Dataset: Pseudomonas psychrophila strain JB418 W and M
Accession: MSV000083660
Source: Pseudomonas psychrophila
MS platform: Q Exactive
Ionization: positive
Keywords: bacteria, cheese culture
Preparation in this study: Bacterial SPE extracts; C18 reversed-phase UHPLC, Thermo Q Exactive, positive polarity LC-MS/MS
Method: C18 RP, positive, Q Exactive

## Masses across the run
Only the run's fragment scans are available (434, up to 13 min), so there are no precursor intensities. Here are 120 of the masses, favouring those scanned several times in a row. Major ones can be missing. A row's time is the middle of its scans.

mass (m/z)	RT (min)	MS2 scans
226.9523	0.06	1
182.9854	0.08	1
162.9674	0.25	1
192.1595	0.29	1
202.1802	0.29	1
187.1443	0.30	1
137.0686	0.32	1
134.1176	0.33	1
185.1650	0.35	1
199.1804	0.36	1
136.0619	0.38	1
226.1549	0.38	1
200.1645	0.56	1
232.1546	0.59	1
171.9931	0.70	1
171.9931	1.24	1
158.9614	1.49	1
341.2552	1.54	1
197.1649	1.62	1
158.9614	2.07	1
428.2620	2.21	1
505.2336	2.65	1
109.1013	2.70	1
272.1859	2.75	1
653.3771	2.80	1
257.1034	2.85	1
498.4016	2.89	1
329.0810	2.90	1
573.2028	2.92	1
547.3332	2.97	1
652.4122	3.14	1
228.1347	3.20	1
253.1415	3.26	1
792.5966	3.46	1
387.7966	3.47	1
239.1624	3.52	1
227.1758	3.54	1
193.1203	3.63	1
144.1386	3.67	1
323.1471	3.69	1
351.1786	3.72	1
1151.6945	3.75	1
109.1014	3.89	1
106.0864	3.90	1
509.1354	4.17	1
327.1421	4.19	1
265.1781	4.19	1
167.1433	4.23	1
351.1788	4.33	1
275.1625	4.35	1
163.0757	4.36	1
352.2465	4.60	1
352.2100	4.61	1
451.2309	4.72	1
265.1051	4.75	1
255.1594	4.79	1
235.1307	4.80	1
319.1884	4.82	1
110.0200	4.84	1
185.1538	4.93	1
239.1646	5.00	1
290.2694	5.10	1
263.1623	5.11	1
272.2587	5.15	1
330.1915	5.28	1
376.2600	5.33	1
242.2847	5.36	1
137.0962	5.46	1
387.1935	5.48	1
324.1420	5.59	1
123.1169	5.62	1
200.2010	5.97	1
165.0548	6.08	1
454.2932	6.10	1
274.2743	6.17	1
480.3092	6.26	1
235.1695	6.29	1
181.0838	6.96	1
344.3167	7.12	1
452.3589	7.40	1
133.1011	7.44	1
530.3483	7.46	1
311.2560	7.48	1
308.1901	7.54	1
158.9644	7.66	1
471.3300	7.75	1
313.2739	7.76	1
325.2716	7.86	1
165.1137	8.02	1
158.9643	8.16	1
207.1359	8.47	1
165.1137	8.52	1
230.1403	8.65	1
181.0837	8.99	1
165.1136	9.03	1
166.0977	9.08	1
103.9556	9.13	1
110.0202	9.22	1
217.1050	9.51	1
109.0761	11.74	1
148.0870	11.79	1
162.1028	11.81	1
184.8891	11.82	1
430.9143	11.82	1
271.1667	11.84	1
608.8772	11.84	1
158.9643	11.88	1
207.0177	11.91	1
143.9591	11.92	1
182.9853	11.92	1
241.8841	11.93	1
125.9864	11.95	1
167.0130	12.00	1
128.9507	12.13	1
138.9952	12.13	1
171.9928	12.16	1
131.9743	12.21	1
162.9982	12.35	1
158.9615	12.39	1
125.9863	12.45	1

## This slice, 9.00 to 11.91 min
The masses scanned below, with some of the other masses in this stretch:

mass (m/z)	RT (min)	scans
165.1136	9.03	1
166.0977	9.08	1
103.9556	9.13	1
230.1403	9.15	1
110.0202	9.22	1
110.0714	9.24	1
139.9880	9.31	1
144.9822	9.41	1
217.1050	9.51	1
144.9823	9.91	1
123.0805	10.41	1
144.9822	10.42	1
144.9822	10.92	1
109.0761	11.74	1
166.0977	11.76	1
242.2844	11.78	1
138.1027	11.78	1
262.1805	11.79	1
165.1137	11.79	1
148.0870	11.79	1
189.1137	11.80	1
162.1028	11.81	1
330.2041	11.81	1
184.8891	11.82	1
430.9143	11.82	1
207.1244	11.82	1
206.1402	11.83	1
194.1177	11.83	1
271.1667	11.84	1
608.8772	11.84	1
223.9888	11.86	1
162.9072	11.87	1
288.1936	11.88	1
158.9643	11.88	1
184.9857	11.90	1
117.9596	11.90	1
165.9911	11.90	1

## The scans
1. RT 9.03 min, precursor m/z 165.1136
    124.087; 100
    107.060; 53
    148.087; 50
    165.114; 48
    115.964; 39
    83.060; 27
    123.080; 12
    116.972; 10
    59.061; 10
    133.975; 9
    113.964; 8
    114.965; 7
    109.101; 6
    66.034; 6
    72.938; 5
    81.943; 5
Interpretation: Best ion formula, uncertain: C8H13N4+.
Peak formulas, by exact mass: 165.114: precursor | 148.087: C8H10N3+ (NH3 lost) | 124.087: C6H10N3+ (C2H3N lost) | 123.080: C6H9N3+• | 107.060: C6H7N2+ (C2H6N2 lost) | 83.060: C4H7N2+ (C4H6N2 lost) | 66.034: C4H4N+ (C4H9N3 lost) | 59.061: C2H7N2+ (C6H6N2 lost)

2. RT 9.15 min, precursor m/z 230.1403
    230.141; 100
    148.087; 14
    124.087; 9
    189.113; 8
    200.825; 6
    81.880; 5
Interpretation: Best ion formula, uncertain: C12H16N5+.
Peak formulas, by exact mass: 230.141: precursor | 189.113: C10H13N4+ (C2H3N lost) | 148.087: C8H10N3+ (C4H6N2 lost) | 124.087: C6H10N3+ (C6H6N2 lost)

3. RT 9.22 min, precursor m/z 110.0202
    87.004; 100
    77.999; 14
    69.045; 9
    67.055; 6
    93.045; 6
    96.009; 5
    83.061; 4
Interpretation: No confident match or formula.

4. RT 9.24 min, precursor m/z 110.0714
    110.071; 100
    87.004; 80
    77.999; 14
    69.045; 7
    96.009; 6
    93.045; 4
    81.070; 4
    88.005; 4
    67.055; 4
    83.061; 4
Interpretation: Likely formula C5H7N3 ([M+H]+, ion C5H8N3+).

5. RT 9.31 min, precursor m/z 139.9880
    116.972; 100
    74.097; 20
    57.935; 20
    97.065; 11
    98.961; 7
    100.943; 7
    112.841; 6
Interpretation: Likely inorganic or metal-containing ion. This scan alone may not settle the call.

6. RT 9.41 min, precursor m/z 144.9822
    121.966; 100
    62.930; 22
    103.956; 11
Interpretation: Likely inorganic or metal-containing ion.

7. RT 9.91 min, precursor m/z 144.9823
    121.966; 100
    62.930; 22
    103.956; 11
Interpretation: Likely inorganic or metal-containing ion.

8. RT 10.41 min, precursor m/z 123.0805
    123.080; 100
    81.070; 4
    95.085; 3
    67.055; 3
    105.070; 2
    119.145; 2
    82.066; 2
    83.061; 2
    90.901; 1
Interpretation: Likely formula C8H10O ([M+H]+, ion C8H11O+).
Peak formulas, by exact mass: 123.080: precursor | 105.070: C8H9+ (H2O lost) | 95.085: C7H11+ (CO lost) | 81.070: C6H9+ (C2H2O lost) | 67.055: C5H7+ (C3H4O lost)
Chance of each structure for C8H10O [M+H]+: 1,2,3,5-tetrahydropentalen-2-ol, OC1CC2=CCC=C2C1, p=0.08 | 1,6-dimethylbicyclo[3.1.0]hex-3-en-2-one, CC1C2C=CC(=O)C12C, p=0.05 | 1-cyclopenta-1,4-dien-1-ylpropan-2-one, CC(=O)CC1=CCC=C1, p=0.03 | not listed, p=0.84

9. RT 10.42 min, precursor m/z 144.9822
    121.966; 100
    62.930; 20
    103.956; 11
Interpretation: Likely inorganic or metal-containing ion.

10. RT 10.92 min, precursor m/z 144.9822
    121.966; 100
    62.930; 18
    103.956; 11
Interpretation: Likely inorganic or metal-containing ion.

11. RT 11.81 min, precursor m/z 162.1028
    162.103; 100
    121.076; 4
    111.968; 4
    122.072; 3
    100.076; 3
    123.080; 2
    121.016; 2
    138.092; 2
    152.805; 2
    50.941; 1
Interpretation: Ion formula C9H12N3+; adduct and structure open. This scan alone may not settle the call.

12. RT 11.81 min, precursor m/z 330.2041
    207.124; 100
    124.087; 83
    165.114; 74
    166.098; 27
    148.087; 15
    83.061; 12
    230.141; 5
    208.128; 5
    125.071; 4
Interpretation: Best ion formula, uncertain: C16H24N7O+. Another ion of the same compound would help confirm this.
Peak formulas, by exact mass: 230.141: C12H16N5+ (C4H8N2O lost) | 207.124: C10H15N4O+ (C6H9N3 lost) | 166.098: C8H12N3O+ (C8H12N4 lost) | 165.114: C8H13N4+ (C8H11N3O lost) | 148.087: C8H10N3+ (C8H14N4O lost) | 125.071: C6H9N2O+ | 124.087: C6H10N3+ | 83.061: C4H7N2+

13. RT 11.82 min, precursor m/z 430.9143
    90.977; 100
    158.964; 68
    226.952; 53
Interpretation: Likely salt cluster ion.

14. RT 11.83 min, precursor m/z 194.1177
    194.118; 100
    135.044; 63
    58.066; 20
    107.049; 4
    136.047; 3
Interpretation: [M]+ of C11H16NO2; best candidate, uncertain: (4-carboxyphenyl)methyl-trimethylazanium, C[N+](C)(C)Cc1ccc(C(=O)O)cc1.
Peak formulas, by exact mass: 194.118: precursor | 135.044: C8H7O2+ (C3H9N lost) | 107.049: C7H7O+ (C4H9NO lost) | 58.066: C3H8N+ (C8H8O2 lost)
Chance of each structure for C11H16NO2 [M]+: (4-carboxyphenyl)methyl-trimethylazanium, C[N+](C)(C)Cc1ccc(C(=O)O)cc1, p=0.57 | (3-carboxyphenyl)methyl-trimethylazanium, C[N+](C)(C)Cc1cccc(C(=O)O)c1, p=0.06 | not listed, p=0.37

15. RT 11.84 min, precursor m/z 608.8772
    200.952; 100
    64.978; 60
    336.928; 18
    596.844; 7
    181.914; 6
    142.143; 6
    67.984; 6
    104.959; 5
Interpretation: Likely inorganic or metal-containing ion.

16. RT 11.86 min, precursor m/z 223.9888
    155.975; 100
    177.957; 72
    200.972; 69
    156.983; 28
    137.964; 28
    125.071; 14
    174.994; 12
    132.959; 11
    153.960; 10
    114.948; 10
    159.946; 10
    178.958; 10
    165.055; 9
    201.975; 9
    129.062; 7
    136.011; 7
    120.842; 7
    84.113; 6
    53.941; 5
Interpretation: Likely inorganic or metal-containing ion.

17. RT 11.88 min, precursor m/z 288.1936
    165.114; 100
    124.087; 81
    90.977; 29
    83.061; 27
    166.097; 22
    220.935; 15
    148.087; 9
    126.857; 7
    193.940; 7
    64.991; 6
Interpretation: Low-mass fragments fit 165.114 C8H13N4+, 124.087 C6H10N3+, 83.061 C4H7N2+. Ranked ion formulas (unconfirmed): C14H22N7+, score 0.32.

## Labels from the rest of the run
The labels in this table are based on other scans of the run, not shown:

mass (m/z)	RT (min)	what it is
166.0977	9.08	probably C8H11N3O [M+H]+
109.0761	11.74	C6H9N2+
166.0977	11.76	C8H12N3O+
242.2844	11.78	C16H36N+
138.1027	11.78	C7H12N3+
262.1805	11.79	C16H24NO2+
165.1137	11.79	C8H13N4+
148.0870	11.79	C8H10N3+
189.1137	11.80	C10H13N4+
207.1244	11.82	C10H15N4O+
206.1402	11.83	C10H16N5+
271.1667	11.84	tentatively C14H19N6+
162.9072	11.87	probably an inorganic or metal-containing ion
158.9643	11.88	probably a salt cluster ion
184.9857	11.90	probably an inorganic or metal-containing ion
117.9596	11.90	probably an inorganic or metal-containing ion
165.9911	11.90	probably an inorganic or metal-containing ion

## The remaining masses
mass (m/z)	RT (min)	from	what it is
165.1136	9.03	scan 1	tentatively C8H13N4+
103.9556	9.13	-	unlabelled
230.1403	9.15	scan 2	tentatively C12H16N5+
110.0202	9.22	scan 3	unlabelled
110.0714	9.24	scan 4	probably C5H7N3 [M+H]+
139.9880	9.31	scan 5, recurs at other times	probably an inorganic or metal-containing ion (perhaps background, or a peak's tail)
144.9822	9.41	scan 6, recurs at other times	probably an inorganic or metal-containing ion (perhaps background, or a peak's tail)
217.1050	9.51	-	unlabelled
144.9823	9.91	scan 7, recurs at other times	probably an inorganic or metal-containing ion (perhaps background, or a peak's tail)
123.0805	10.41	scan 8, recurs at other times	probably C8H10O [M+H]+ (perhaps background, or a peak's tail)
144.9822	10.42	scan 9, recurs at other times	probably an inorganic or metal-containing ion (perhaps background, or a peak's tail)
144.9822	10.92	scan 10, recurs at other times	probably an inorganic or metal-containing ion (perhaps background, or a peak's tail)
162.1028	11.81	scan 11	probably C9H12N3+
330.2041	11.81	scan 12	tentatively C16H24N7O+
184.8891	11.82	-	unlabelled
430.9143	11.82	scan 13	probably a salt cluster ion
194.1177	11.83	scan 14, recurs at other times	tentatively (4-carboxyphenyl)methyl-trimethylazanium, C11H16NO2 [M]+, usually a lab contaminant (perhaps background, or a peak's tail)
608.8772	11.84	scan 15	probably an inorganic or metal-containing ion
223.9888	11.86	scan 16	probably an inorganic or metal-containing ion
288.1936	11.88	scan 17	unlabelled